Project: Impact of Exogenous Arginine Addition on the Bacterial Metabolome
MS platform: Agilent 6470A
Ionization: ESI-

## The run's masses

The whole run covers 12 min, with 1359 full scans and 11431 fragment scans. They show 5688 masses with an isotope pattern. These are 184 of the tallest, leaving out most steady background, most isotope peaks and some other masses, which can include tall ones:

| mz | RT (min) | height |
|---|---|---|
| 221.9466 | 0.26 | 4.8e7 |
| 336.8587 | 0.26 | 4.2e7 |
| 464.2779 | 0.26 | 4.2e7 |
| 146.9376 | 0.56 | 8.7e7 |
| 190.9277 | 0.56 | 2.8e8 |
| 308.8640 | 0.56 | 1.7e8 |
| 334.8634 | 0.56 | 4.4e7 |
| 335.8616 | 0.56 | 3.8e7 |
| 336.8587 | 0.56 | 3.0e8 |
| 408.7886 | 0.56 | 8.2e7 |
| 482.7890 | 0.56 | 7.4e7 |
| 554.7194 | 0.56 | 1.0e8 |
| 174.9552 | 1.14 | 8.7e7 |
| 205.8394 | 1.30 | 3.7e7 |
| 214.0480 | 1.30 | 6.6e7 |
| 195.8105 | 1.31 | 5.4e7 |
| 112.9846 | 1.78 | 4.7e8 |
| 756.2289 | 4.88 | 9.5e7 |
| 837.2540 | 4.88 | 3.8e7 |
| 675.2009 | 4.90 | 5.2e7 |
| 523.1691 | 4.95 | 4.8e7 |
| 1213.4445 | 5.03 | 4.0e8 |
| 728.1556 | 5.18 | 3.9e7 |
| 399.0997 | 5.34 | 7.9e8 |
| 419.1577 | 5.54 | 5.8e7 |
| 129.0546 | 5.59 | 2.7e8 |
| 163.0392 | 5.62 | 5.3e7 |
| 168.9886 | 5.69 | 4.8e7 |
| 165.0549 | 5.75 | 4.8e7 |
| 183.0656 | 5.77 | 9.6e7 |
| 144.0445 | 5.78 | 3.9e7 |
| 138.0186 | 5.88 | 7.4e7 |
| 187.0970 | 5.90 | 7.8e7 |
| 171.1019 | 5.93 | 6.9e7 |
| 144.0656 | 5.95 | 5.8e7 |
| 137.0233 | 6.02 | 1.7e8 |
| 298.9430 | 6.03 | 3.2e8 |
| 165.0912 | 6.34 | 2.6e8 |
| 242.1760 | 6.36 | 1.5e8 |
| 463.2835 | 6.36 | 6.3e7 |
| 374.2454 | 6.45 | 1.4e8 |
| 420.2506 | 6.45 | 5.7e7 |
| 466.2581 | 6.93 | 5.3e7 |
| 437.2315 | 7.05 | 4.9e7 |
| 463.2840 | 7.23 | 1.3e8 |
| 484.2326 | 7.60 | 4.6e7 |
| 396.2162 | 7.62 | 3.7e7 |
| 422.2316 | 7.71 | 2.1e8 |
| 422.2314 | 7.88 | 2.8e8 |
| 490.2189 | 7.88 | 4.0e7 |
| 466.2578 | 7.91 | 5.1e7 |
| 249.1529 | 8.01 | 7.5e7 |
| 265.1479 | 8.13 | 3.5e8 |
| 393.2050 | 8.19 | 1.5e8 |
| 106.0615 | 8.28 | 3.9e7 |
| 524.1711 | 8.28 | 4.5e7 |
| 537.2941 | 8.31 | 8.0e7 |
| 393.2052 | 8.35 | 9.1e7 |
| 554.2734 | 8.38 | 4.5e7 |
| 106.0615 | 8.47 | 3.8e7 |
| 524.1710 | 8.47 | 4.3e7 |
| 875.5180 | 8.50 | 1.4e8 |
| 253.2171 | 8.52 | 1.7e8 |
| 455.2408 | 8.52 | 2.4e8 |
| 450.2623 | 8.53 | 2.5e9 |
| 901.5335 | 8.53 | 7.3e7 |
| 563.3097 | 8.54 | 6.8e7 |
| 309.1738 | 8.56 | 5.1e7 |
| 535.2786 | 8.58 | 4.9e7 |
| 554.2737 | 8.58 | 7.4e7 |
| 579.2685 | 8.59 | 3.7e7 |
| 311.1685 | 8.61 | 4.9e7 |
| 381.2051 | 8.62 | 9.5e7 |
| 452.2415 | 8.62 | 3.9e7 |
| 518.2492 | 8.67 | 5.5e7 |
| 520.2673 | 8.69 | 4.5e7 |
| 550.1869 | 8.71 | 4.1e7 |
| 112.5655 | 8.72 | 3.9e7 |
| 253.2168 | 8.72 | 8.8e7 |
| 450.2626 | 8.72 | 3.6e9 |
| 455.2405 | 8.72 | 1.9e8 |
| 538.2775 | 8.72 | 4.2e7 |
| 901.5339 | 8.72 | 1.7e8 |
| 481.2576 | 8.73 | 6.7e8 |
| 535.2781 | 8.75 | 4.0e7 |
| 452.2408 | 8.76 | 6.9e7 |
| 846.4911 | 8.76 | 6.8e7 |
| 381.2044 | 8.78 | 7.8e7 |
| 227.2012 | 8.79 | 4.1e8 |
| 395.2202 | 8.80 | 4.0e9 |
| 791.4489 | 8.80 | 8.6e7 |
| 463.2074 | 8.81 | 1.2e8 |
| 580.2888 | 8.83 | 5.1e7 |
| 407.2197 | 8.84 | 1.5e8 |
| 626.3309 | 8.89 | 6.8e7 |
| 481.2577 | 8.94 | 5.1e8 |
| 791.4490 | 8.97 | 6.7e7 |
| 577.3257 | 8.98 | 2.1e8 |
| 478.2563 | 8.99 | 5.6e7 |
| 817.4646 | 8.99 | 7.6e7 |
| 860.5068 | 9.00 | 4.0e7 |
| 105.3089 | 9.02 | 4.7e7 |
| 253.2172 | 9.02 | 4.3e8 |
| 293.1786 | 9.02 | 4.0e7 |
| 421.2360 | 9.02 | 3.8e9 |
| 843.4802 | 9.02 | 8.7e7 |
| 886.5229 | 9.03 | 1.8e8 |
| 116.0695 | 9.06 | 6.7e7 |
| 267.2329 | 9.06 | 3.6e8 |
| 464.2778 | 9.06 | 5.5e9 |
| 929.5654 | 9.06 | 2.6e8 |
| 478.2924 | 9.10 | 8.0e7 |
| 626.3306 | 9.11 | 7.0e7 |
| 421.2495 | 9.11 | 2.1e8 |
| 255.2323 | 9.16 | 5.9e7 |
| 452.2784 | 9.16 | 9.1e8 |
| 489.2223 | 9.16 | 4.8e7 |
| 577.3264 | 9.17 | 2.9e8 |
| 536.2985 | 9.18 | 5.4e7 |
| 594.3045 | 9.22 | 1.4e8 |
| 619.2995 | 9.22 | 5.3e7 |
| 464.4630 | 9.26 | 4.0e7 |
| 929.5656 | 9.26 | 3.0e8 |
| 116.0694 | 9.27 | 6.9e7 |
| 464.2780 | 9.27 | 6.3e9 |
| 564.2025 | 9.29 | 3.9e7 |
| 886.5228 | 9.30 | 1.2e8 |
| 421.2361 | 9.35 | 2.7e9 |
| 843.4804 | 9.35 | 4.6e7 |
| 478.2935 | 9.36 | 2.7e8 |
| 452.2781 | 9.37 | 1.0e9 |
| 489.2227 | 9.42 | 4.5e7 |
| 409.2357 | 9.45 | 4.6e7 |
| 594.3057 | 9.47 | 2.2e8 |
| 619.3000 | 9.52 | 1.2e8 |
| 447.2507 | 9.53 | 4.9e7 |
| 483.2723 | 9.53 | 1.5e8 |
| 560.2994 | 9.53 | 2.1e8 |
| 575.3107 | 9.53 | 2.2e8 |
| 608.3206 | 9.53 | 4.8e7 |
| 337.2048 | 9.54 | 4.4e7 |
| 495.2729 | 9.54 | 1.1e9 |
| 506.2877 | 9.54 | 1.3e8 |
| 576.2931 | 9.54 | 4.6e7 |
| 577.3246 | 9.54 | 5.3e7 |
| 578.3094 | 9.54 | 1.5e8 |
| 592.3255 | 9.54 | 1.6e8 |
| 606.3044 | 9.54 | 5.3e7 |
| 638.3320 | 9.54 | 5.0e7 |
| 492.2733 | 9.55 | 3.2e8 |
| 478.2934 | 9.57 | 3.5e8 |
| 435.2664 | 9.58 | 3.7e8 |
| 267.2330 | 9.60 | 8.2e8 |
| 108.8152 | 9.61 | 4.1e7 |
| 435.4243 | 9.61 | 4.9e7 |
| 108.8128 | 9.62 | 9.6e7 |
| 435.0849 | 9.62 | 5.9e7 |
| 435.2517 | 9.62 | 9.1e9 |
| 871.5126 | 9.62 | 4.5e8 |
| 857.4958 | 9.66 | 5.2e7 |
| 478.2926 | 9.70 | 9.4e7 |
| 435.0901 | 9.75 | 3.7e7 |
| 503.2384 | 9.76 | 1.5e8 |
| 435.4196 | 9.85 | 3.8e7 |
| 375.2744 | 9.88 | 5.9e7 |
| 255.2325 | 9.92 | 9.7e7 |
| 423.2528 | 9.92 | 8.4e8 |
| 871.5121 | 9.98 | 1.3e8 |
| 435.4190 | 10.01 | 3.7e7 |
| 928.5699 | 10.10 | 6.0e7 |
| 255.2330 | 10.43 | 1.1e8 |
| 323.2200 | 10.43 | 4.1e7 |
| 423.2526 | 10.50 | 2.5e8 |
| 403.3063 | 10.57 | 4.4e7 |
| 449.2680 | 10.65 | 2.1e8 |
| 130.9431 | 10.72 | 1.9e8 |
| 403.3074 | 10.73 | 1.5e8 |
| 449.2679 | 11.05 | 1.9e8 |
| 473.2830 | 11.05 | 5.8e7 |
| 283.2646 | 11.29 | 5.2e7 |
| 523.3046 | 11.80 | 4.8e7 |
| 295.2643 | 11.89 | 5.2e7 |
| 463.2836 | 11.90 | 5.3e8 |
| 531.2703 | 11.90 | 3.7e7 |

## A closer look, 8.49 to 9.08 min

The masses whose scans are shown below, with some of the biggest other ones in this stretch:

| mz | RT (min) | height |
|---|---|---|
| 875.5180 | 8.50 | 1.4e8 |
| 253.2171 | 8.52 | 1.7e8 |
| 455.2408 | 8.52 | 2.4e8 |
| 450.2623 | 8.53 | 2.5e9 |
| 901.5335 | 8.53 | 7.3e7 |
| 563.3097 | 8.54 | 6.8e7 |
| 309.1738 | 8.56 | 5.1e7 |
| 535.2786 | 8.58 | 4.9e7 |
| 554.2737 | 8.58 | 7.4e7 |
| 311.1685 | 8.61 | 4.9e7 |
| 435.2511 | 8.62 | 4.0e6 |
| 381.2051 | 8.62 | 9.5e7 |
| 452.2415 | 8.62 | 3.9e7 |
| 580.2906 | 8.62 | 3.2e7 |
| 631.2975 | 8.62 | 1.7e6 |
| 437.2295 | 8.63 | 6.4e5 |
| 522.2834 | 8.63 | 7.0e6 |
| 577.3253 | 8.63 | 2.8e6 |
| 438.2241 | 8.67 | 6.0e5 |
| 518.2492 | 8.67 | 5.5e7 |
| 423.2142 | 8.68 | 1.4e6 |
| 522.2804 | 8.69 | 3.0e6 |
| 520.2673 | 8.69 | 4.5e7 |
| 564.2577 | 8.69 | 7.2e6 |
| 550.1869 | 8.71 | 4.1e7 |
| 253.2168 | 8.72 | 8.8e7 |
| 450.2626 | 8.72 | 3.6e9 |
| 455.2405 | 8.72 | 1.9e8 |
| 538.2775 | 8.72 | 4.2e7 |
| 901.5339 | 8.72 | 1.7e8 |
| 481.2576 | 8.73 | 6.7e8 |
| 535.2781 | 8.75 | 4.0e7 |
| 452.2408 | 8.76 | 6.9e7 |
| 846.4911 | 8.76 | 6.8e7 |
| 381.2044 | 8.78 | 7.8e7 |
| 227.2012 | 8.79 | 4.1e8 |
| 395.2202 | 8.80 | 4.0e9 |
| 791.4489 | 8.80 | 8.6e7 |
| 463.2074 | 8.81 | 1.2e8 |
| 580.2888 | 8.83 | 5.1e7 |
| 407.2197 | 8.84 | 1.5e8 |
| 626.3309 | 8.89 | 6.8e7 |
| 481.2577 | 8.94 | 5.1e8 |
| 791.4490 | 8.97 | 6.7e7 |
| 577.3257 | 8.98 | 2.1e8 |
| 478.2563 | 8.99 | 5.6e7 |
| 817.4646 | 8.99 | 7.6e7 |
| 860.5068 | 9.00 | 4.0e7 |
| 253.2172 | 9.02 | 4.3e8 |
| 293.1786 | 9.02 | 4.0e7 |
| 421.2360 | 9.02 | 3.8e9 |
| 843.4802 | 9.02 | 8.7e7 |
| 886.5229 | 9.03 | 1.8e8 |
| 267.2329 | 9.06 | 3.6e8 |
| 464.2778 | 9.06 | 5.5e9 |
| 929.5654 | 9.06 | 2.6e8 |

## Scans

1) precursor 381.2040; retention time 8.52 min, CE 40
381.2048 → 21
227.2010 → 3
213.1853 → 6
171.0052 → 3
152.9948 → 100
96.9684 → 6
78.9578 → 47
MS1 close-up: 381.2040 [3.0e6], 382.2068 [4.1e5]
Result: Lipid LPA 14:0 (C17H35O7P, [M-H]-); chains and positions are not fixed.
Peak formulas, by exact mass:
  78.9578 O3P-
  96.9684 H2O4P-
  152.9948 C3H6O5P-
  213.1853 C13H25O2-
  381.2048 C17H34O7P- (precursor)

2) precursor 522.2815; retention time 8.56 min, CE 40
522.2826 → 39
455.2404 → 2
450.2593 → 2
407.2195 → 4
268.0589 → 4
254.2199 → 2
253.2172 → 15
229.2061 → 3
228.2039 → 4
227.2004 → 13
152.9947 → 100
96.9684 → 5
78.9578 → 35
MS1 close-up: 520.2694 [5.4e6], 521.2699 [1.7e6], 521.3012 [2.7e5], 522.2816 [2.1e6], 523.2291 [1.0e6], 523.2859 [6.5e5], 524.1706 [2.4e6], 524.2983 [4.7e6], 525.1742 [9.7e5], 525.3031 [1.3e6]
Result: Lipid LPS 18:1 (C24H46NO9P, [M-H]-); chains and positions are not fixed.
Peak formulas, by exact mass:
  78.9578 O3P-
  96.9684 H2O4P-
  152.9947 C3H6O5P-
  227.2004 C14H27O2-
  253.2172 C16H29O2-
  522.2826 C24H45NO9P- (precursor)

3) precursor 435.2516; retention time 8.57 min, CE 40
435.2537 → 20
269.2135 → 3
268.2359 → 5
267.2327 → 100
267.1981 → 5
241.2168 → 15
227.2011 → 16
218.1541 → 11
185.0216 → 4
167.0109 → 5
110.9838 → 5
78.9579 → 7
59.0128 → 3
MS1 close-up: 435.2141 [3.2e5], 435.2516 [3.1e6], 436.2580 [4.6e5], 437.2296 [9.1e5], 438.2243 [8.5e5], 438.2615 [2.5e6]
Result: Lipid LPA 18:1 (C21H41O7P, [M-H]-); chains and positions are not fixed.
Peak formulas, by exact mass:
  78.9579 O3P-
  110.9838 CH4O4P-
  167.0109 C4H8O5P-
  227.2011 C14H27O2-
  241.2168 C15H29O2-
  267.2327 C17H31O2-
  435.2537 C21H40O7P- (precursor)

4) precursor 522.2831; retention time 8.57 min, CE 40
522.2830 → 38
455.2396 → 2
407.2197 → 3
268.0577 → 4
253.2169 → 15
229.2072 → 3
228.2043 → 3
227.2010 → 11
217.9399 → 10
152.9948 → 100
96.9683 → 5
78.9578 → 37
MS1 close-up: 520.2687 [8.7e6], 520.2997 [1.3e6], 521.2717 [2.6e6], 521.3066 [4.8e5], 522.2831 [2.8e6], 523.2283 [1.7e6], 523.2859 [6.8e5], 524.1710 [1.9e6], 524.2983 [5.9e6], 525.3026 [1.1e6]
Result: Lipid LPS 18:1 (C24H46NO9P, [M-H]-); chains and positions are not fixed.
Peak formulas, by exact mass:
  78.9578 O3P-
  96.9683 H2O4P-
  152.9948 C3H6O5P-
  227.2010 C14H27O2-
  253.2169 C16H29O2-
  268.0577 C8H15NO7P-
  522.2830 C24H45NO9P- (precursor)

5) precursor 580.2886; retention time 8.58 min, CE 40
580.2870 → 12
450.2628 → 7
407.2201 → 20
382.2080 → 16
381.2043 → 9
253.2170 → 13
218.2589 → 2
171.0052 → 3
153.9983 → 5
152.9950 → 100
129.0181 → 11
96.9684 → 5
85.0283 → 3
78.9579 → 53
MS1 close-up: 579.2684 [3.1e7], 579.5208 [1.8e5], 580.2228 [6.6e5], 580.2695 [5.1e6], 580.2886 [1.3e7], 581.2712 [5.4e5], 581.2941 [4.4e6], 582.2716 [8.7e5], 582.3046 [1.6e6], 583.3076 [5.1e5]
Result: Likely formula C26H48NO11P ([M-H]-, ion C26H47NO11P-). Class: Glycerophospholipids.
Peak formulas, by exact mass:
  78.9579 O3P-
  96.9684 H2O4P-
  129.0181 C5H5O4-
  152.9950 C3H6O5P-
  253.2170 C16H29O2-
  407.2201 C19H36O7P-
  580.2870 C26H47NO11P- (precursor)

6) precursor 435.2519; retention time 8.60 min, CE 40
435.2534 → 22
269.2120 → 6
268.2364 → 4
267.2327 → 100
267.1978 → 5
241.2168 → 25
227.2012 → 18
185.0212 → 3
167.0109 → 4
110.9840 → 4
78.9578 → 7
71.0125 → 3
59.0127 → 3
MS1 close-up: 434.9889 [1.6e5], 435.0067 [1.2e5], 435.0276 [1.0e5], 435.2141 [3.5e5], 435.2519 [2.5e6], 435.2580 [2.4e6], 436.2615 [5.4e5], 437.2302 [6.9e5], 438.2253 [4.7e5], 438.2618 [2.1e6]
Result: Likely formula C21H41O7P ([M-H]-, ion C21H40O7P-). Class: Glycerophospholipids.
Peak formulas, by exact mass:
  78.9578 O3P-
  110.9840 CH4O4P-
  167.0109 C4H8O5P-
  227.2012 C14H27O2-
  241.2168 C15H29O2-
  267.2327 C17H31O2-
  269.2120 C16H29O3-
  435.2534 C21H40O7P- (precursor)
Ranked candidates for C21H41O7P [M-H]-:
  CCCCCCCC=CCCCCCCCC(=O)OCC(O)COP(=O)(O)OC (in silico) (0.15)
  something else (0.85)

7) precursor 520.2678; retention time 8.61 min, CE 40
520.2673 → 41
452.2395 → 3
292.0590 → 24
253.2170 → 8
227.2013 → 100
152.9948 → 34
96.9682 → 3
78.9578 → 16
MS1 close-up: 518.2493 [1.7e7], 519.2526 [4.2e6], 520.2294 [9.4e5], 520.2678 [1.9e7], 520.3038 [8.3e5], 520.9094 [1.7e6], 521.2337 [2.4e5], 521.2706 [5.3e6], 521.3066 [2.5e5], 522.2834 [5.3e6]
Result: Ion formula probably C24H43NO9P-. This ion alone may not settle the call.
Peak formulas, by exact mass:
  78.9578 O3P-
  152.9948 C3H6O5P-
  227.2013 C14H27O2-
  253.2170 C16H29O2-
  292.0590 C10H15NO7P-
  520.2673 C24H43NO9P- (precursor)

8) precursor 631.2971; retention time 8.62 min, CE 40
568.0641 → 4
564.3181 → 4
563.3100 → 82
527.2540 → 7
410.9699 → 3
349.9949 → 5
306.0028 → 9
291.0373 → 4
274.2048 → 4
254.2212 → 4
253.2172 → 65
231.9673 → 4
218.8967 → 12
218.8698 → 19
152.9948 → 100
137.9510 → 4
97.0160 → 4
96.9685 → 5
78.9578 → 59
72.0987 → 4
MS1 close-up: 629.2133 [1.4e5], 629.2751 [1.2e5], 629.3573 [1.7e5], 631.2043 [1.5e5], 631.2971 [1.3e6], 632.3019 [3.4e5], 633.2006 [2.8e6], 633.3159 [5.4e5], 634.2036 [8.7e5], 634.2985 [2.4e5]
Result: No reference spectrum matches. Tentative formulas, best first: C24H48N4O13P-, score 0.36; C25H52N4O8PS2-, score 0.18.

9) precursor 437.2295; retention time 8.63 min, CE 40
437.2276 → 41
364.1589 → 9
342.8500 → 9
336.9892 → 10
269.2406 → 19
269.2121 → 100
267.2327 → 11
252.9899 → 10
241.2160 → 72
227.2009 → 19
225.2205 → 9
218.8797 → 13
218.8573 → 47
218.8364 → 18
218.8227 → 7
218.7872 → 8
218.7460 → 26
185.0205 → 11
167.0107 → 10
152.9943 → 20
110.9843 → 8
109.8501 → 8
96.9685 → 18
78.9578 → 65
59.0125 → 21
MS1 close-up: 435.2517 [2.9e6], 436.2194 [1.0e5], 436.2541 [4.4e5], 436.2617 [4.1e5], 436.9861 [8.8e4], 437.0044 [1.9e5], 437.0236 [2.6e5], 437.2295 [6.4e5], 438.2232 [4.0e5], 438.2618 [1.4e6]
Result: Ion formula probably C20H38O8P-. This ion alone may not settle the call.
Peak formulas, by exact mass:
  59.0125 C2H3O2-
  78.9578 O3P-
  96.9685 H2O4P-
  110.9843 CH4O4P-
  152.9943 C3H6O5P-
  167.0107 C4H8O5P-
  185.0205 C4H10O6P-
  225.2205 C15H29O-
  227.2009 C14H27O2-
  241.2160 C15H29O2-
  267.2327 C17H31O2-
  269.2121 C16H29O3-
  437.2276 C20H38O8P- (precursor)

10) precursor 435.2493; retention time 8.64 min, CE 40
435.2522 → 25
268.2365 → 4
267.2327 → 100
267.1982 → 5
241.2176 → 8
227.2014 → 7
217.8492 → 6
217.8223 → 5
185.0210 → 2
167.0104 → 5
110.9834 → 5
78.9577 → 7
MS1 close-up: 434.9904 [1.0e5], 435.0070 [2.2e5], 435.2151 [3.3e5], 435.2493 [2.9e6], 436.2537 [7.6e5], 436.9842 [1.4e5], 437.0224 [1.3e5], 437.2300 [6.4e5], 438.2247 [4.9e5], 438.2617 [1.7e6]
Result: Likely formula C21H41O7P ([M-H]-, ion C21H40O7P-). Class: Glycerophospholipids.
Peak formulas, by exact mass:
  78.9577 O3P-
  167.0104 C4H8O5P-
  227.2014 C14H27O2-
  267.2327 C17H31O2-
  435.2522 C21H40O7P- (precursor)
Ranked candidates for C21H41O7P [M-H]-:
  CCCCCCCC=CCCCCCCCC(=O)OCC(O)COP(=O)(O)OC (in silico) (0.15)
  something else (0.85)

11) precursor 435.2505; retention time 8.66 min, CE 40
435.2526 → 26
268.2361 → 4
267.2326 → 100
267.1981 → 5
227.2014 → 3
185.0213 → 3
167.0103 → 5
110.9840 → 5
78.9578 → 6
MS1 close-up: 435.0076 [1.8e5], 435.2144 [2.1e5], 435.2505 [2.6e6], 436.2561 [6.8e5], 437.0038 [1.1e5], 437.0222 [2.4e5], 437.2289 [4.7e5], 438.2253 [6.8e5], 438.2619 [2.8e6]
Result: Lipid LPA 18:1 (C21H41O7P, [M-H]-); chains and positions are not fixed.
Peak formulas, by exact mass:
  78.9578 O3P-
  110.9840 CH4O4P-
  167.0103 C4H8O5P-
  267.2326 C17H31O2-
  435.2526 C21H40O7P- (precursor)

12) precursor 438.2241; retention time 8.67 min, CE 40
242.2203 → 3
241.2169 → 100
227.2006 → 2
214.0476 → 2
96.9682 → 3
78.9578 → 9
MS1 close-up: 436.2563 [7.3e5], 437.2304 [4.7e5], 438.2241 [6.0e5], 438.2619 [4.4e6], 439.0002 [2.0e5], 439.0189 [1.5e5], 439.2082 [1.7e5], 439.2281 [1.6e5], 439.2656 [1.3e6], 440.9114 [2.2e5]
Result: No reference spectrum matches. Tentative formulas, best first: C19H37NO8P-, score 0.47. The spectrum may be mixed.

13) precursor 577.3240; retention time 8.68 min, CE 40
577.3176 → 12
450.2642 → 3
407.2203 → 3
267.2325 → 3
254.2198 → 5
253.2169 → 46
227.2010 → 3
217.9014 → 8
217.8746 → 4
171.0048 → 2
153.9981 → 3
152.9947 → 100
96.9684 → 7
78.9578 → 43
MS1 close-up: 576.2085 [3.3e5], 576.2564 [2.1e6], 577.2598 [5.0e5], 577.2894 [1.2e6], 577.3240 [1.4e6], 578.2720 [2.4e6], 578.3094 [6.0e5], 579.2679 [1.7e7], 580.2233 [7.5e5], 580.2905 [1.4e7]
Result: Ion formula probably C27H50N2O9P-. This scan alone may not settle the call. The spectrum may be mixed.
Peak formulas, by exact mass:
  78.9578 O3P-
  96.9684 H2O4P-
  152.9947 C3H6O5P-
  253.2169 C16H29O2-
  577.3176 C27H50N2O9P- (precursor)

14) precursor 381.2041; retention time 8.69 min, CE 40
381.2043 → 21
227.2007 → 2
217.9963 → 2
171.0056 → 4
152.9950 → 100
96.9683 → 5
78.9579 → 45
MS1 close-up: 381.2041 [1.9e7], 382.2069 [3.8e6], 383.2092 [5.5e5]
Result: Lipid LPA 14:0 (C17H35O7P, [M-H]-); chains and positions are not fixed.
Peak formulas, by exact mass:
  78.9579 O3P-
  96.9683 H2O4P-
  152.9950 C3H6O5P-
  381.2043 C17H34O7P- (precursor)

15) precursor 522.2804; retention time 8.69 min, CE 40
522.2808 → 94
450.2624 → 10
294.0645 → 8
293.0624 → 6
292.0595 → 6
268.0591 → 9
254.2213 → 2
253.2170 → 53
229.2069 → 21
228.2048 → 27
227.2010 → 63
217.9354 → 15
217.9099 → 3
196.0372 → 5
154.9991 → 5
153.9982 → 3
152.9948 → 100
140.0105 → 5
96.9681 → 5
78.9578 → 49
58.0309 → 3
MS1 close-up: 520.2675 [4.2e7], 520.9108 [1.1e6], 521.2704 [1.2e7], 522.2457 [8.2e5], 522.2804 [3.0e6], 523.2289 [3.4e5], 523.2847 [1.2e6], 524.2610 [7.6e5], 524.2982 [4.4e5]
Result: Likely the lipid LPS 18:1 (C24H46NO9P, [M-H]-).
Peak formulas, by exact mass:
  78.9578 O3P-
  96.9681 H2O4P-
  140.0105 C2H7NO4P-
  152.9948 C3H6O5P-
  196.0372 C5H11NO5P-
  227.2010 C14H27O2-
  253.2170 C16H29O2-
  450.2624 C21H41NO7P- loss of C3H4O2
  522.2808 C24H45NO9P- (precursor)

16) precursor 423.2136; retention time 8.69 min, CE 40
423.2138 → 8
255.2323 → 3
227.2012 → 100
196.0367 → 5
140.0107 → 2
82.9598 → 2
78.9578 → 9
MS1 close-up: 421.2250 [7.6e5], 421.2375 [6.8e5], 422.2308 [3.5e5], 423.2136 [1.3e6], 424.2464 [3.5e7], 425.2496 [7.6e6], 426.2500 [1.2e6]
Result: Ion formula probably C19H36O8P-. Class: Glycerophospholipids.
Peak formulas, by exact mass:
  78.9578 O3P-
  227.2012 C14H27O2-
  423.2138 C19H36O8P- (precursor)

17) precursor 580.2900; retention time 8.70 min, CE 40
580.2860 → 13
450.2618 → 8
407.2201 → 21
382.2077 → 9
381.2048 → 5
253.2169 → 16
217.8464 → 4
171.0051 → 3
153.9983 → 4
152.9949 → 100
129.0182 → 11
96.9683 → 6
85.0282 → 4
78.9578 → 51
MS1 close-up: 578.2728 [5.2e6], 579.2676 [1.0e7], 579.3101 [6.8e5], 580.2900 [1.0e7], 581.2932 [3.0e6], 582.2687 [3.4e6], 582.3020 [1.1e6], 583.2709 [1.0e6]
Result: Likely formula C26H48NO11P ([M-H]-, ion C26H47NO11P-). Class: Glycerophospholipids.
Peak formulas, by exact mass:
  78.9578 O3P-
  96.9683 H2O4P-
  129.0182 C5H5O4-
  152.9949 C3H6O5P-
  253.2169 C16H29O2-
  381.2048 C24H29O4-
  407.2201 C19H36O7P-
  450.2618 C21H41NO7P-
  580.2860 C26H47NO11P- (precursor)

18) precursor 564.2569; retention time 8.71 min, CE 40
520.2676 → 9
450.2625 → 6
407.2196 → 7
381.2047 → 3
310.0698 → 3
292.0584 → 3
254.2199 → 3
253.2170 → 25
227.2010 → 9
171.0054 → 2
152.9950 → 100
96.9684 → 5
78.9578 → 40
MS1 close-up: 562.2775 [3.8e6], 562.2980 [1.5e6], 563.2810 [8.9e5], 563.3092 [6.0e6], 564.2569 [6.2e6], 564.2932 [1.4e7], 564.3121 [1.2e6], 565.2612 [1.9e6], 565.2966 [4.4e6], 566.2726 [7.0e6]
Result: Ion formula probably C25H43NO11P-. The spectrum may be mixed.
Peak formulas, by exact mass:
  78.9578 O3P-
  96.9684 H2O4P-
  152.9950 C3H6O5P-
  227.2010 C14H27O2-
  253.2170 C16H29O2-
  407.2196 C19H36O7P-
  450.2625 C21H41NO7P-
  520.2676 C24H43NO9P- loss of CO2

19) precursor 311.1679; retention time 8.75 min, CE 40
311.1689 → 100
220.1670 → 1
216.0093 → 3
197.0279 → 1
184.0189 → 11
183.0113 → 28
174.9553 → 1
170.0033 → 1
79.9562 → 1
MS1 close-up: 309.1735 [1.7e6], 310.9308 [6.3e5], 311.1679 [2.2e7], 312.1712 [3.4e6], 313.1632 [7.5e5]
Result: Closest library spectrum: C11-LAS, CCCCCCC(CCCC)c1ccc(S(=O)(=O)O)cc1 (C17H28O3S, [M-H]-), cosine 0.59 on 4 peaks; too weak to name it. Tentative formulas, best first: C17H27O3S-, score 0.51. Top candidate: [M-H]- of C17H28O3S.

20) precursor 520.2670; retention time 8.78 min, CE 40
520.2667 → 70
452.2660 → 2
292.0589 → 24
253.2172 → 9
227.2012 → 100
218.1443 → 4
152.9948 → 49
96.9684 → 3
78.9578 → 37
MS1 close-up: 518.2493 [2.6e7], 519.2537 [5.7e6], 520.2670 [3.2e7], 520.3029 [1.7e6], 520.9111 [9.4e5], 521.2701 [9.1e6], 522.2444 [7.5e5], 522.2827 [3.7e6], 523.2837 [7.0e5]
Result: Ion formula probably C24H43NO9P-. This ion alone may not settle the call.
Peak formulas, by exact mass:
  78.9578 O3P-
  152.9948 C3H6O5P-
  227.2012 C14H27O2-
  253.2172 C16H29O2-
  292.0589 C10H15NO7P-
  520.2667 C24H43NO9P- (precursor)

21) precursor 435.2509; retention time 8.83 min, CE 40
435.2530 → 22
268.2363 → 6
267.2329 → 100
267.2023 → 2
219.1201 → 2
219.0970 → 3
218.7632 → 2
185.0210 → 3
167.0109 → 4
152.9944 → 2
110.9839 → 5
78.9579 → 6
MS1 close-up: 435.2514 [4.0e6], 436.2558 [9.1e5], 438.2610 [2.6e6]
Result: Lipid LPA 18:1 (C21H41O7P, [M-H]-); chains and positions are not fixed.
Peak formulas, by exact mass:
  78.9579 O3P-
  110.9839 CH4O4P-
  167.0109 C4H8O5P-
  267.2329 C17H31O2-
  435.2530 C21H40O7P- (precursor)

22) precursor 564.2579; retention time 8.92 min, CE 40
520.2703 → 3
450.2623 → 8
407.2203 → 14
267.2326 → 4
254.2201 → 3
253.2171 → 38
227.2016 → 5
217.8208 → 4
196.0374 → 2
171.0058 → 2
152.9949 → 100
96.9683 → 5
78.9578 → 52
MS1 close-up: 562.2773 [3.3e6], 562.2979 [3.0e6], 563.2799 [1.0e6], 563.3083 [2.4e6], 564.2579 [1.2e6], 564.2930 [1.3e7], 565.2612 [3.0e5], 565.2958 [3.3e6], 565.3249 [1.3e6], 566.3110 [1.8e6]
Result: Ion formula probably C25H43NO11P-. The spectrum may be mixed.
Peak formulas, by exact mass:
  78.9578 O3P-
  96.9683 H2O4P-
  152.9949 C3H6O5P-
  227.2016 C14H27O2-
  253.2171 C16H29O2-
  267.2326 C17H31O2-
  450.2623 C21H41NO7P-

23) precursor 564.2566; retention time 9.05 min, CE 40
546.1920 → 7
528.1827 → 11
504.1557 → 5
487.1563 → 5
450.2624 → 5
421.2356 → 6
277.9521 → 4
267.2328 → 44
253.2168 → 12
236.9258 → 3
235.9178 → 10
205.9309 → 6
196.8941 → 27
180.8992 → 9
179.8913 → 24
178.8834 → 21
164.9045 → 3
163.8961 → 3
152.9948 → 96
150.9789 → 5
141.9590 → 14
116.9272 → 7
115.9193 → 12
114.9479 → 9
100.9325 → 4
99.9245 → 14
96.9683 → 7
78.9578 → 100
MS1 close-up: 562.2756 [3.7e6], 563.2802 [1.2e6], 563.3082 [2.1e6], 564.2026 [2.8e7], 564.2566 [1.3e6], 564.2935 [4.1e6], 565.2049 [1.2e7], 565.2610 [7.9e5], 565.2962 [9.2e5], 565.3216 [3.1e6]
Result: Ion formula probably C25H43NO11P-. The spectrum may be mixed.
Peak formulas, by exact mass:
  78.9578 O3P-
  96.9683 H2O4P-
  150.9789 C3H4O5P-
  152.9948 C3H6O5P-
  253.2168 C16H29O2-
  267.2328 C17H31O2-
  450.2624 C21H41NO7P-

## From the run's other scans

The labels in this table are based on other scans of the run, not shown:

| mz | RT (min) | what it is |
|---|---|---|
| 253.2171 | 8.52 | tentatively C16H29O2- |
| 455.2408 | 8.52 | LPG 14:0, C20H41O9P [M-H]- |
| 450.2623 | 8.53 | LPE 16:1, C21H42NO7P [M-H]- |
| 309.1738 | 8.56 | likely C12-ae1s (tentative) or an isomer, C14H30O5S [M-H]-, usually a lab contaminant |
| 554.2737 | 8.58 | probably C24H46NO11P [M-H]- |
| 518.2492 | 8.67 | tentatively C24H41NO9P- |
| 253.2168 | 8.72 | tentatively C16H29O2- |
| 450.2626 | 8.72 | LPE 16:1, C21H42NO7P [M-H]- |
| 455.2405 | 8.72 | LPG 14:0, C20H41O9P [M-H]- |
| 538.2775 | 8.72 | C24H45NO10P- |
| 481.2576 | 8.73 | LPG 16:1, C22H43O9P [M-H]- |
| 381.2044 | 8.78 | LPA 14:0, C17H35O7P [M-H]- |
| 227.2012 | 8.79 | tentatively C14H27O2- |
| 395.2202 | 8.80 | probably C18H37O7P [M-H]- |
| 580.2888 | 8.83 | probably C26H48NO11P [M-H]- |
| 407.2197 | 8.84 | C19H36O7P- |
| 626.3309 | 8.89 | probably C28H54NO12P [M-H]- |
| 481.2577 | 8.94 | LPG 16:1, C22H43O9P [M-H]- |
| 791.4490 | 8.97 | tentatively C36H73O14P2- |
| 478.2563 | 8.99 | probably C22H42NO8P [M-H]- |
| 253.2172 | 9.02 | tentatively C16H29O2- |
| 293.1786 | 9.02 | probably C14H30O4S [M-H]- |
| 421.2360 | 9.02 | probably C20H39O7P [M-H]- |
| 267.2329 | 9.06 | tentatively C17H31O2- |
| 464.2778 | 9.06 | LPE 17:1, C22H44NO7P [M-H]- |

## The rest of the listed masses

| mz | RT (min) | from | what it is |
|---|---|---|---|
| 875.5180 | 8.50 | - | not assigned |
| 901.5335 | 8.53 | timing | probably [2M-H]- of the molecule that gives 450.2623 (LPE 16:1) |
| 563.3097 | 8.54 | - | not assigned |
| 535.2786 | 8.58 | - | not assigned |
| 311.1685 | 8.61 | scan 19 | not assigned |
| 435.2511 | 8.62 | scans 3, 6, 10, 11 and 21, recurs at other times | LPA 18:1, C21H41O7P [M-H]- (perhaps background, or a peak's tail) |
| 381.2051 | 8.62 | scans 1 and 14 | LPA 14:0, C17H35O7P [M-H]- |
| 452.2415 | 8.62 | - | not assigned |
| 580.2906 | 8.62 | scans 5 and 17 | probably C26H48NO11P [M-H]- |
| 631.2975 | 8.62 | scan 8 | not assigned |
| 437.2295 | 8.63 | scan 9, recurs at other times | tentatively C20H38O8P- (perhaps background, or a peak's tail) |
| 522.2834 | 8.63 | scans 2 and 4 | LPS 18:1, C24H46NO9P [M-H]- |
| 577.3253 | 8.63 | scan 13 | tentatively C27H50N2O9P- (the spectrum may be mixed) |
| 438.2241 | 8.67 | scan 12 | not assigned |
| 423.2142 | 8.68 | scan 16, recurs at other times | tentatively C19H36O8P- (perhaps background, or a peak's tail) |
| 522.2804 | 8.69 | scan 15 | likely LPS 18:1, C24H46NO9P [M-H]- |
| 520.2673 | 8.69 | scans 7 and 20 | tentatively C24H43NO9P- |
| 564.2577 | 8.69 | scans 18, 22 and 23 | tentatively C25H43NO11P- (the spectrum may be mixed) |
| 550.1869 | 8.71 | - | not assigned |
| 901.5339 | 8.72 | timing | probably [2M-H]- of the molecule that gives 450.2626 (LPE 16:1) |
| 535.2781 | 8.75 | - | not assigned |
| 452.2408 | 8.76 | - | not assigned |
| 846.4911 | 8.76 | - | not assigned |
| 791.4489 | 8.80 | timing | probably [2M-H]- of the molecule that gives 395.2202 (C18H37O7P) |
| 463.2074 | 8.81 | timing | probably [M-H+CH3COONa]- of the molecule that gives 381.2044 (LPA 14:0) |
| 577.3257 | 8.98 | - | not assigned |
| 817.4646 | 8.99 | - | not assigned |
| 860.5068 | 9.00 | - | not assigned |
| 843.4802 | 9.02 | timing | probably [2M-H]- of the molecule that gives 421.2360 (C20H39O7P) |
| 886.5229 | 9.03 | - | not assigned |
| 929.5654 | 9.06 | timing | probably [2M-H]- of the molecule that gives 464.2778 (LPE 17:1) |

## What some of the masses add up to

- At 8.53 min, 2 masses probably come from one molecule, LPE 16:1 (C21H42NO7P): 450.2623 [M-H]- and 901.5335 [2M-H]-.
- At 8.72 min, 2 masses probably come from one molecule, LPE 16:1 (C21H42NO7P): 450.2626 [M-H]- and 901.5339 [2M-H]-.
- At 8.78 min, 2 masses probably come from one molecule, LPA 14:0 (C17H35O7P): 381.2044 [M-H]- and 463.2074 [M-H+CH3COONa]-.
- At 8.80 min, 2 masses probably come from one molecule, C18H37O7P: 395.2202 [M-H]- and 791.4489 [2M-H]-.
- At 9.02 min, 2 masses probably come from one molecule, C20H39O7P: 421.2360 [M-H]- and 843.4802 [2M-H]-.
- At 9.06 min, 2 masses probably come from one molecule, LPE 17:1 (C22H44NO7P): 464.2778 [M-H]- and 929.5654 [2M-H]-.